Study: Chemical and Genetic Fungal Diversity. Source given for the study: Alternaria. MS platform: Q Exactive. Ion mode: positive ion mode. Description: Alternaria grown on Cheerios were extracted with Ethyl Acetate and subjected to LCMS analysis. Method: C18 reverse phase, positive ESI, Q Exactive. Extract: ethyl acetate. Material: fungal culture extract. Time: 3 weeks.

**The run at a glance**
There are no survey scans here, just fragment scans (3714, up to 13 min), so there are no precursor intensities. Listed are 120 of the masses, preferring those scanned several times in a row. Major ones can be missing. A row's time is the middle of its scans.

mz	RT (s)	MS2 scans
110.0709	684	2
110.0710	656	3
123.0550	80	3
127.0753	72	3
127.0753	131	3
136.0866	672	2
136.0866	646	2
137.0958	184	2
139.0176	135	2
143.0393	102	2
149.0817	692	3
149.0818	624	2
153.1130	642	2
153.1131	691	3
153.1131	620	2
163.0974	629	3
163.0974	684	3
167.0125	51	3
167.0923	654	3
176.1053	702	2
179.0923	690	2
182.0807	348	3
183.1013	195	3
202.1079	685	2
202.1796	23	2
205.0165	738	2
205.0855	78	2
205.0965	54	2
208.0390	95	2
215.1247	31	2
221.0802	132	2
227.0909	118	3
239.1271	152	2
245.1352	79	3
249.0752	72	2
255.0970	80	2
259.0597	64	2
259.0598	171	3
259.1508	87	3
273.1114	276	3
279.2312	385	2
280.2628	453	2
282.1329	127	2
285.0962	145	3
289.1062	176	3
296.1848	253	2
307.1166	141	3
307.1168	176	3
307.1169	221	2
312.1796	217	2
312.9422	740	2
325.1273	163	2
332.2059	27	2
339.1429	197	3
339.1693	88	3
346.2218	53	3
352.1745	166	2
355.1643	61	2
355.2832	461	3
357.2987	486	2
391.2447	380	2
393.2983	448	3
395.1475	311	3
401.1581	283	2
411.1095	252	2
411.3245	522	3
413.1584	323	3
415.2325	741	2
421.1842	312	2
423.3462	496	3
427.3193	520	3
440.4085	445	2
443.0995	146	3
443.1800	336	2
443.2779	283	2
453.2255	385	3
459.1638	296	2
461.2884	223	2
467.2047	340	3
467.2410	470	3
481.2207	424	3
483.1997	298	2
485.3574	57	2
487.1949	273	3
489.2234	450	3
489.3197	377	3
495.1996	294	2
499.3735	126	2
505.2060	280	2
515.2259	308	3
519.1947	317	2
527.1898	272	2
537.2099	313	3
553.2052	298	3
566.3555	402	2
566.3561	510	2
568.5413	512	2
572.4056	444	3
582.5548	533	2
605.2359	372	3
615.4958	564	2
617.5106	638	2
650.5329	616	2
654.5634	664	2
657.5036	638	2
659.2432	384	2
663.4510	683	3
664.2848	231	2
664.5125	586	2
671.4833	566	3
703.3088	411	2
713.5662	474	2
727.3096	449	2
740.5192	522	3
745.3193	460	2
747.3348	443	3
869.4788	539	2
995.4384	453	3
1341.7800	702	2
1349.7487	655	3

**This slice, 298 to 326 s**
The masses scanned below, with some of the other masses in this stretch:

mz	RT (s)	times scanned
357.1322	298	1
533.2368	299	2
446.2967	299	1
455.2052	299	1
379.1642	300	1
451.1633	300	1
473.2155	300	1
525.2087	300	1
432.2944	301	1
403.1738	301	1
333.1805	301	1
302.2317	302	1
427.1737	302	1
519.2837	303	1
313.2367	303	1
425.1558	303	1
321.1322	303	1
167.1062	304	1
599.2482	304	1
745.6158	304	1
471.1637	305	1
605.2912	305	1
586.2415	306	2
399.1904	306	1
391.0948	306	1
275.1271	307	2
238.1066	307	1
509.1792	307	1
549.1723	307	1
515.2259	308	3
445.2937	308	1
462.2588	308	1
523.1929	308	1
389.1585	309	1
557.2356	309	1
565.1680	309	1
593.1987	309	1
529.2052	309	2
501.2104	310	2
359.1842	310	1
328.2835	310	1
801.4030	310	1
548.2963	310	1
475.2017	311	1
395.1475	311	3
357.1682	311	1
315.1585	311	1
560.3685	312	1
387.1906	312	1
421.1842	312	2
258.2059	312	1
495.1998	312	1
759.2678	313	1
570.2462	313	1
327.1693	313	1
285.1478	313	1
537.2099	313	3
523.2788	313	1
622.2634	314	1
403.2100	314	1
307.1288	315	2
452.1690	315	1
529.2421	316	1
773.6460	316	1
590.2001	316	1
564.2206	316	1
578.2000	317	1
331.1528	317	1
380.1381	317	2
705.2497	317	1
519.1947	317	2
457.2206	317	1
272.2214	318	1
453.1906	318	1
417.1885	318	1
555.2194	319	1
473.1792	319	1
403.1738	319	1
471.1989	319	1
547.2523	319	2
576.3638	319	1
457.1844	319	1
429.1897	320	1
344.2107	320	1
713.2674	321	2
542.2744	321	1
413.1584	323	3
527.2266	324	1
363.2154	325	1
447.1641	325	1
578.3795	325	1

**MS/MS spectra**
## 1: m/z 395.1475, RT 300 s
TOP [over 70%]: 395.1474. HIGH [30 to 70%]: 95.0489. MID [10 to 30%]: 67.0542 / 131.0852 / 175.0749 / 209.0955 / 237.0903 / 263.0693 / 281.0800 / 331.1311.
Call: Assigned product ions: 95.0489 C6H7O+, 67.0542 C5H7+. Ion formula probably C23H23O6+. Confidence 0.81.

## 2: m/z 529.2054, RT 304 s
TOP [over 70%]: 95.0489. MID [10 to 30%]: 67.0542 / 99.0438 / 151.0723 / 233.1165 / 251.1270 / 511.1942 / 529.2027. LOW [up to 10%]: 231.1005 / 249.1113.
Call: Assigned product ions: 511.1942 C28H31O9+, 95.0489 C6H7O+, 67.0542 C5H7+. Ion C28H33O10+, likely [M+H]+ of C28H32O10; structure open. Confidence 0.78.

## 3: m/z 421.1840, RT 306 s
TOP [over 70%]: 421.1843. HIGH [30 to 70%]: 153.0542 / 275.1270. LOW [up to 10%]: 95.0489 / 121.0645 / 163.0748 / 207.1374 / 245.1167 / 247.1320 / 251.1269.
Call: Fragment formulas: 275.1270 C16H19O4+, 153.0542 C8H9O3+, 121.0645 C8H9O+, 95.0489 C6H7O+. Ion C22H29O8+, likely [M+H]+ of C22H28O8; structure open. Confidence 0.99.
Structure candidates for C22H28O8 [M+H]+, most likely first: 14% Emerone A, Cc1oc(=O)c2c(c1C)OC1(C)C(O)C(=O)C3(O)C(C)(C)C(=O)CC3(O)C(C)C1C2; 9% Aspertetranone C, Cc1oc(=O)c2c(c1C)OC1(C)C(C2)C(C)C2(O)CC(=O)C(C)(C)C(=O)C2(O)C1O; 77% other

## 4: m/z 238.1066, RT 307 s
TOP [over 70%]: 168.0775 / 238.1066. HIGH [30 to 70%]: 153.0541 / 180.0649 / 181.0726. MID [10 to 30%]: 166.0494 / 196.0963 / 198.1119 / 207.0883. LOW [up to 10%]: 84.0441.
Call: Composition C12H16NO4+; not identified further. Confidence 0.99.

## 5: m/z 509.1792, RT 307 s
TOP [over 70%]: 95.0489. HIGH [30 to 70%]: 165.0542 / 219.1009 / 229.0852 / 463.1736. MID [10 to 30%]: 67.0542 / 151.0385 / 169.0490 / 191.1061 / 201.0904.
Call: Ion formula probably C28H29O9+. Confidence 0.84.

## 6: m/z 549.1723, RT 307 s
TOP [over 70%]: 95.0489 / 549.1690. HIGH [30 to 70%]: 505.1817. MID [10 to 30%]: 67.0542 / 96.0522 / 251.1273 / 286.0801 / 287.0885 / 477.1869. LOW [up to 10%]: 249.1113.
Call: Tentative formulas, best first: C28H30NaO10+ 0.10. Precursor loses CO2 to 505.1817. Fragments with one fitting formula: 95.0489 C6H7O+, 67.0542 C5H7+.

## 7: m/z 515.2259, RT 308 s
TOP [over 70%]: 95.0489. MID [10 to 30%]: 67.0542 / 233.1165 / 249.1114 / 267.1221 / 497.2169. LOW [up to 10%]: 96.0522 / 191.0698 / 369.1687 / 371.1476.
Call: Ion C28H35O9+, likely [M+H]+ of C28H34O9; structure open. Confidence 0.76.

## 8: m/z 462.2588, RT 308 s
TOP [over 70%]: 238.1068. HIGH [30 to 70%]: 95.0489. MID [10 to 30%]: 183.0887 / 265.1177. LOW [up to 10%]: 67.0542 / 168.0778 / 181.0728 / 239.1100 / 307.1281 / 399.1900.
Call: Tentative formulas, best first: C24H36N3O6+ 0.46. Fragments with one fitting formula: 95.0489 C6H7O+, 67.0542 C5H7+.

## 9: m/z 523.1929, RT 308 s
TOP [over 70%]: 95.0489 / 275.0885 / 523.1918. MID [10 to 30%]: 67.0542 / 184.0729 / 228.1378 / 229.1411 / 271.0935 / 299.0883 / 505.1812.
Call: Fragment formulas: 299.0883 C15H16NaO5+, 275.0885 C13H16NaO5+, 95.0489 C6H7O+. Ion formula probably C27H32NaO9+. Confidence 0.82.

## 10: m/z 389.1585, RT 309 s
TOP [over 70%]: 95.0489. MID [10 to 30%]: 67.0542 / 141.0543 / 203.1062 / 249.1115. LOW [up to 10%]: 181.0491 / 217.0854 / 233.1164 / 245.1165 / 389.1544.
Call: Ion formula probably C21H25O7+. Confidence 0.84.

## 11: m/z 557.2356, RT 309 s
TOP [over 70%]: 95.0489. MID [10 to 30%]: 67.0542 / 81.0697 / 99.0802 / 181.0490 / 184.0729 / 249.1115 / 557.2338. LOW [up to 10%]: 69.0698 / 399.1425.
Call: Fragment formulas: 249.1115 C14H17O4+, 181.0490 C9H9O4+, 95.0489 C6H7O+, 67.0542 C5H7+. Composition C30H37O10+; not identified further. Confidence 0.99.

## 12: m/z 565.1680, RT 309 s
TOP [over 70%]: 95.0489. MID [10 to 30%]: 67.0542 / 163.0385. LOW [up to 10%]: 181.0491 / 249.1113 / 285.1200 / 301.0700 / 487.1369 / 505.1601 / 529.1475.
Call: Fragments with one fitting formula: 95.0489 C6H7O+, 67.0542 C5H7+.

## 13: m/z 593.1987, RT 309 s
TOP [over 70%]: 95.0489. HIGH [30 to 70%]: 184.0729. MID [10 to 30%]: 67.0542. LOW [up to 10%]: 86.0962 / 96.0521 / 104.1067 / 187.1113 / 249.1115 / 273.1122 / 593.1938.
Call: Tentative formulas, best first: C31H30N4NaO7+ 0.15. Fragments with one fitting formula: 95.0489 C6H7O+, 86.0962 C5H12N+, 67.0542 C5H7+.

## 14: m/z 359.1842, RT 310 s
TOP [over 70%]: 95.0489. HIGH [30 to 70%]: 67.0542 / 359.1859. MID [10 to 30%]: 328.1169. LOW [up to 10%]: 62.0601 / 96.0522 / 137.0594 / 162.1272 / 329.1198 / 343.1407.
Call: Peaks explained: 137.0594 C8H9O2+, 95.0489 C6H7O+, 67.0542 C5H7+. Composition C21H27O5+; not identified further. Confidence 1.00.

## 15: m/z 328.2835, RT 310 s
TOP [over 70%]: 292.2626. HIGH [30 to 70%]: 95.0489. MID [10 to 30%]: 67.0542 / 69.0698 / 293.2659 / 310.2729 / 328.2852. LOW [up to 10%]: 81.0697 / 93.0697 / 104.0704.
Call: Ion C19H38NO3+, likely [M+H]+ of C19H37NO3; structure open. Confidence 0.95.

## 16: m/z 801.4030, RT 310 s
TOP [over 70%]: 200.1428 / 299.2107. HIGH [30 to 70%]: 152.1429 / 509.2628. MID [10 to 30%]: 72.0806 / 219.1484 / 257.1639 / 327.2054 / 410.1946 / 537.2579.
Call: Fragments with one fitting formula: 152.1429 C10H18N+, 72.0806 C4H10N+.

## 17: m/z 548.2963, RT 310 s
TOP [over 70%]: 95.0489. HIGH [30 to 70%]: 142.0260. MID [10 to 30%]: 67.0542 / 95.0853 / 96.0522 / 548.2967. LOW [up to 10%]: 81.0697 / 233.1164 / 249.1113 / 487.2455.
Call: Ion formula probably C26H47NO9P+. Confidence 0.66.
Structure candidates for C26H46NO9P [M+H]+, most likely first: 29% AKML D, CC1CCCC=CCCCCCCCCC(O)C(O)C2OC2C(OP(=O)(O)OCCN)CC=CC(=O)O1; 71% other

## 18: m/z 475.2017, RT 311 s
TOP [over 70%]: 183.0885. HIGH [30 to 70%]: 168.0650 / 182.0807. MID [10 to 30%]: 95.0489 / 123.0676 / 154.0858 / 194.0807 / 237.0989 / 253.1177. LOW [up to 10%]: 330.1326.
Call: Tentative formulas, best first: C19H31N4O10+ 0.13. Fragments with one fitting formula: 168.0650 C8H10NO3+, 154.0858 C8H12NO2+, 95.0489 C6H7O+.

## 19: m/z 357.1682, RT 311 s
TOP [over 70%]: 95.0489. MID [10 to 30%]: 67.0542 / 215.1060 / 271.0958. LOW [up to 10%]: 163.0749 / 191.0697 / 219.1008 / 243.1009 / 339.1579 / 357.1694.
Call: Composition C21H25O5+; not identified further. Confidence 1.00.

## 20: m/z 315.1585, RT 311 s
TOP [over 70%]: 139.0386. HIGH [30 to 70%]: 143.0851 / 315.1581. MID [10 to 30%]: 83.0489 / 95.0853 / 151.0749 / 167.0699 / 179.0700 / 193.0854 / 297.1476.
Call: Composition C19H23O4+; not identified further. Confidence 0.99.

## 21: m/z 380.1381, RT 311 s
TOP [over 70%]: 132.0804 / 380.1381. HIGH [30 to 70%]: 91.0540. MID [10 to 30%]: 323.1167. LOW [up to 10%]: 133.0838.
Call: Peaks explained: 323.1167 C22H15N2O+, 132.0804 C9H10N+, 91.0540 C7H7+. Likely Benzomalvin B, CN1C(=O)c2ccccc2-n2c(nc3ccccc3c2=O)C1=Cc1ccccc1 (C24H17N3O2, [M+H]+). Confidence 0.73. Likely class: Pyrimidodiazepines.
Structure candidates for C24H17N3O2 [M+H]+, most likely first: 73% Benzomalvin B, CN1C(=O)c2ccccc2-n2c(nc3ccccc3c2=O)C1=Cc1ccccc1; 27% other

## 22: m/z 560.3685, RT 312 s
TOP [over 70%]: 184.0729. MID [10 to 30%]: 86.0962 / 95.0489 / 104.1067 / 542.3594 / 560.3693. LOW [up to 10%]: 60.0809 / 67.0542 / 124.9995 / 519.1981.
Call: [M+H]+ of LPC 21:3, C29H54NO7P (rule-based lipid annotation).

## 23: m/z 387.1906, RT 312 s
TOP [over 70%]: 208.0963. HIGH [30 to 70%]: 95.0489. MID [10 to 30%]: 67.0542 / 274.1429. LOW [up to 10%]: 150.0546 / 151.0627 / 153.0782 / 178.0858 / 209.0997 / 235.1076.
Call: Ion C21H27N2O5+, likely [M+H]+ of C21H26N2O5; structure open. Confidence 0.85.

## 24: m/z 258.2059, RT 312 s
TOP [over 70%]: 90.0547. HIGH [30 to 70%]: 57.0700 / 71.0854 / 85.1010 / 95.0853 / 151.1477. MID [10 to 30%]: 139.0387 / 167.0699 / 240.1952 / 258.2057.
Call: Assigned product ions: 151.1477 C11H19+, 90.0547 C3H8NO2+, 85.1010 C6H13+, 71.0854 C5H11+. Ion C14H28NO3+, likely [M+H]+ of C14H27NO3; structure open. Confidence 0.78.

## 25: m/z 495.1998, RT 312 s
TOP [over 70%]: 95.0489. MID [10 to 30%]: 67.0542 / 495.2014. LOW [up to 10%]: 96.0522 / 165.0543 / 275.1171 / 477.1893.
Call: Composition C28H31O8+; not identified further. Confidence 0.98.
Structure candidates, most likely first: 9% Bisvertinolone, CC=CC=CC(=O)C1=C(O)C2(C)C3C(C(=O)C=CC=CC)=C(O)C(C)=C(O)C3(C)OC2(O)C(C)(O)C1=O as [M+H-H2O]+; 7% CC=CC=CC(=O)C12C(=O)C(C)=C(O)C(C)(O)C1C1C(=C(O)C=CC=CC)C(=O)C2(C)C(=O)C12CO2 as [M+H]+ (in silico); 84% other

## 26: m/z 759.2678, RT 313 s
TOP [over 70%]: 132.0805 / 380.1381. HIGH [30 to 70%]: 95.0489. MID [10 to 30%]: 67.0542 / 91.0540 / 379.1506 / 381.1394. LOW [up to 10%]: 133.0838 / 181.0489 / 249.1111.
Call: Elutes with scan 21, and the two masses fit one molecule, C24H17N3O2, as [M+H]+ there and [2M+H]+ here. From this scan alone: Possibly a dimer of the ion at 380.1381. Tentative formulas, best first: C28H48N4O18P+ 0.45. Fragments with one fitting formula: 132.0805 C9H10N+, 95.0489 C6H7O+, 91.0540 C7H7+, 67.0542 C5H7+. Possible markers: 91.0540 (benzyl or tropylium).

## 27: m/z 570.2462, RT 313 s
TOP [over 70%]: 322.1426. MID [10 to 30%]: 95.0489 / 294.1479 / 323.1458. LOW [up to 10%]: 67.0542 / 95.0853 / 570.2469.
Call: Tentative formulas, best first: C26H40N3O9S+ 0.09. Fragments with one fitting formula: 95.0489 C6H7O+, 67.0542 C5H7+.

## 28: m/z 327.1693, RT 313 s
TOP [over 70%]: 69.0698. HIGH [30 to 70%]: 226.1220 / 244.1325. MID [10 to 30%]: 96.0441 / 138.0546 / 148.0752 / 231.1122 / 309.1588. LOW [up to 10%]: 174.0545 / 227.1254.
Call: Peaks explained: 244.1325 C15H18NO2+, 226.1220 C15H16NO+, 69.0698 C5H9+. Ion C19H23N2O3+, likely [M+H]+ of C19H22N2O3; structure open. Confidence 0.79.

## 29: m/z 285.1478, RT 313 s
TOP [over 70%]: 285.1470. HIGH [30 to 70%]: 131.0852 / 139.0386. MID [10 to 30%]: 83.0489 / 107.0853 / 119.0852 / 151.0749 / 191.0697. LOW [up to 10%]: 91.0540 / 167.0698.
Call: Composition C18H21O3+; not identified further. Confidence 1.00.

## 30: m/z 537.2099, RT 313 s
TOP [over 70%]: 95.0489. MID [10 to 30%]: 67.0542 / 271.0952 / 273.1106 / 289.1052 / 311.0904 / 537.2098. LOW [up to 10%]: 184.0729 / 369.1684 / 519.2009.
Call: Composition C30H33O9+; not identified further. Confidence 0.98.

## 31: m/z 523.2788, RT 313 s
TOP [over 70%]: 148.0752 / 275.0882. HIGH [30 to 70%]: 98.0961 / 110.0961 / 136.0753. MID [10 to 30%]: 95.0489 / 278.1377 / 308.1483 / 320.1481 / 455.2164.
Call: Assigned product ions: 148.0752 C9H10NO+, 110.0961 C7H12N+, 98.0961 C6H12N+. Ion C30H39N2O6+, likely [M+H]+ of C30H38N2O6; structure open. Confidence 0.95.

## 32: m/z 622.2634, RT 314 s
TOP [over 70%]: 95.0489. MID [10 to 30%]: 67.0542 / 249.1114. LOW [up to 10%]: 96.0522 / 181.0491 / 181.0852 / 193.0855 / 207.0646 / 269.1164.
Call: Tentative formulas, best first: C34H40NO10+ 0.33. Fragments with one fitting formula: 95.0489 C6H7O+, 67.0542 C5H7+.

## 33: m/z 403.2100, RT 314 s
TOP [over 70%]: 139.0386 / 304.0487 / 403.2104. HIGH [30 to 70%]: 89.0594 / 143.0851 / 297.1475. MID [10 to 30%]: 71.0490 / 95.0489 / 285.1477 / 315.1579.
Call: Putatively Citreoviridin (C23H30O6, [M+H]+): COc1cc(=O)oc(C=CC=CC=CC(C)=CC2(C)OC(C)C(C)(O)C2O)c1C Ambiguous: Citreoviridin 1b (COc1cc(C=CC=CC=CC(C)=CC2(C)OC(C)C(C)(O)C2O)oc(=O)c1C) fits too. Belongs to Organoheterocyclic compounds > Pyrans.

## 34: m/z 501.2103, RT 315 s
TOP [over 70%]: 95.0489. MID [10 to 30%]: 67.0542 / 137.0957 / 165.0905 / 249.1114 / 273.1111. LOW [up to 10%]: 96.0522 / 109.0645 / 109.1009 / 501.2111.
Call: Fragment formulas: 95.0489 C6H7O+, 67.0542 C5H7+. Composition C27H33O9+; not identified further. Confidence 0.99.

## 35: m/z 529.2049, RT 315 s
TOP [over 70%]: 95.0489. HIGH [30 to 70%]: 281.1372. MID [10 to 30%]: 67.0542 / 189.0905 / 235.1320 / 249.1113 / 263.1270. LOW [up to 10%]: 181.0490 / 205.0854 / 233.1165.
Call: Composition C28H33O10+; not identified further. Confidence 1.00. Likely class: Organooxygen compounds.

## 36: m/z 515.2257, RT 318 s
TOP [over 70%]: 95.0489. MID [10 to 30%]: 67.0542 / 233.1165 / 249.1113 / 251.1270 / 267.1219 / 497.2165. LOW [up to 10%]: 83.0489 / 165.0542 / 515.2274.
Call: Peaks explained: 251.1270 C14H19O4+, 233.1165 C14H17O3+, 95.0489 C6H7O+, 67.0542 C5H7+. Ion C28H35O9+, likely [M+H]+ of C28H34O9; structure open. Confidence 0.77.

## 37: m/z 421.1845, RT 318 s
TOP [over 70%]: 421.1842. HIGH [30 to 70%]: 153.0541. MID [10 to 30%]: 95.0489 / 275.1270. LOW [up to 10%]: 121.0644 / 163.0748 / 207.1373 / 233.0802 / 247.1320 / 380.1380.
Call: Ion C22H29O8+, likely [M+H]+ of C22H28O8; structure open. Confidence 0.99.
Structure candidates for C22H28O8 [M+H]+, most likely first: 14% Emerone A, Cc1oc(=O)c2c(c1C)OC1(C)C(O)C(=O)C3(O)C(C)(C)C(=O)CC3(O)C(C)C1C2; 9% Aspertetranone C, Cc1oc(=O)c2c(c1C)OC1(C)C(C2)C(C)C2(O)CC(=O)C(C)(C)C(=O)C2(O)C1O; 77% other

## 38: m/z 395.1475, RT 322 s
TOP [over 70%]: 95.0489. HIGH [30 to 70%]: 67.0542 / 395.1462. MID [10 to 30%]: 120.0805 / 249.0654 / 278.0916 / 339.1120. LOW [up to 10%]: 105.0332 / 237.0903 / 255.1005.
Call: Fragments with one fitting formula: 120.0805 C8H10N+, 95.0489 C6H7O+, 67.0542 C5H7+.

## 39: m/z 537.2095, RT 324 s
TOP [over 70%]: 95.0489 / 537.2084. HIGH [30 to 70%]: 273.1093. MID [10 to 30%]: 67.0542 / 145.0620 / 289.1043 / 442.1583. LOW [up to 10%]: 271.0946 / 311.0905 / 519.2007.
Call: Composition C30H33O9+; not identified further. Confidence 0.98.

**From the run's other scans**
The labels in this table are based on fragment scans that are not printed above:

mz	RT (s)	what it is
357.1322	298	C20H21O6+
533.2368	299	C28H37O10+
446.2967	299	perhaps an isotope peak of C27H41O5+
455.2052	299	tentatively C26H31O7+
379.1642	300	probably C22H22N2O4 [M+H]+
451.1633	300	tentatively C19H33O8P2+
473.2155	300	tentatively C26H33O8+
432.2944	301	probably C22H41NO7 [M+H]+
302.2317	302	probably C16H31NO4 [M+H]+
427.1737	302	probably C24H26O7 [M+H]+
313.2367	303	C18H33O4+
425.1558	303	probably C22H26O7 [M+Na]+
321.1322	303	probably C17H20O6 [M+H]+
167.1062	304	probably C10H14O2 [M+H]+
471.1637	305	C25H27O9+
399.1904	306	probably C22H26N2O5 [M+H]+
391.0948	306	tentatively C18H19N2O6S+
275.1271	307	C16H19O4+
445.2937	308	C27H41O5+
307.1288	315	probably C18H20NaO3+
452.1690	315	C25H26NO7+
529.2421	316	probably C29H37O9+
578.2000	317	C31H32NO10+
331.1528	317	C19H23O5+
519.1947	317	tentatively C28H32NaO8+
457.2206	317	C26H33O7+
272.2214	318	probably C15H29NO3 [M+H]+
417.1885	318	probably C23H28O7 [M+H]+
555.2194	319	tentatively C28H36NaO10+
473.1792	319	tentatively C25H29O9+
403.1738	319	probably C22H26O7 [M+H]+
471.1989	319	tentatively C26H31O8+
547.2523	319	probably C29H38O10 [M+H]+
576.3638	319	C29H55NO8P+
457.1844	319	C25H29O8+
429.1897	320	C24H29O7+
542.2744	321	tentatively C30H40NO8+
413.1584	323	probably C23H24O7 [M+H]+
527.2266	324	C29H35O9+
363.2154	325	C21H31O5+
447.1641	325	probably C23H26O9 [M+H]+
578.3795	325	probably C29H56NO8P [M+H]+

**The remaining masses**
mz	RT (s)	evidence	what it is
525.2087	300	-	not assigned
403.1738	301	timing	probably [M+H]+ of the molecule that gives 425.1558 (C22H26O7)
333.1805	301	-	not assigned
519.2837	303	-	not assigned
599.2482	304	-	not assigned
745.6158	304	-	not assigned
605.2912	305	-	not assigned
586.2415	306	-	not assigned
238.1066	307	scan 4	C12H16NO4+
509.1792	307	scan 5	tentatively C28H29O9+
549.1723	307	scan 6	not assigned
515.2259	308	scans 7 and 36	probably C28H34O9 [M+H]+
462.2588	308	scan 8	not assigned
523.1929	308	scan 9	tentatively C27H32NaO9+
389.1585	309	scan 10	tentatively C21H25O7+
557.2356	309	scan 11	C30H37O10+
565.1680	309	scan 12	not assigned
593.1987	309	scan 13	not assigned
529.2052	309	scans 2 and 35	probably C28H32O10 [M+H]+
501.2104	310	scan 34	C27H33O9+
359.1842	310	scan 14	C21H27O5+
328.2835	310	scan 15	probably C19H37NO3 [M+H]+
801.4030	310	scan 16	not assigned
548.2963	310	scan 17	tentatively C26H47NO9P+
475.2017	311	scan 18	not assigned
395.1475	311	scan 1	tentatively C23H23O6+
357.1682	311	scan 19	C21H25O5+
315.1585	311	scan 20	C19H23O4+
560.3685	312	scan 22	LPC 21:3, C29H54NO7P [M+H]+
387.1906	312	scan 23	probably C21H26N2O5 [M+H]+
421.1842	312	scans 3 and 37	probably C22H28O8 [M+H]+
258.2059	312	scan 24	probably C14H27NO3 [M+H]+
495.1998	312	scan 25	C28H31O8+
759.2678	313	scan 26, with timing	probably [2M+H]+ of the molecule that gives 380.1381 (likely Benzomalvin B)
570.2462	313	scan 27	not assigned
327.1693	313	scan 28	probably C19H22N2O3 [M+H]+
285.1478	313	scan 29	C18H21O3+
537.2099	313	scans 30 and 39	C30H33O9+
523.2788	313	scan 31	probably C30H38N2O6 [M+H]+
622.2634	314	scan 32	not assigned
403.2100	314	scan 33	putatively Citreoviridin or an isomer, C23H30O6 [M+H]+
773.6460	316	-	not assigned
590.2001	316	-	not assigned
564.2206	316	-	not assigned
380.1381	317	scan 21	likely Benzomalvin B, C24H17N3O2 [M+H]+
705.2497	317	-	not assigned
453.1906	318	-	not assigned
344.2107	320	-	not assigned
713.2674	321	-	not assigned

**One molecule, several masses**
- At 303 s, 2 masses probably come from one molecule, C22H26O7: 425.1558 [M+Na]+ and 403.1738 [M+H]+.
- At 317 s, 2 masses probably come from one molecule, likely Benzomalvin B (C24H17N3O2): 380.1381 [M+H]+ and 759.2678 [2M+H]+.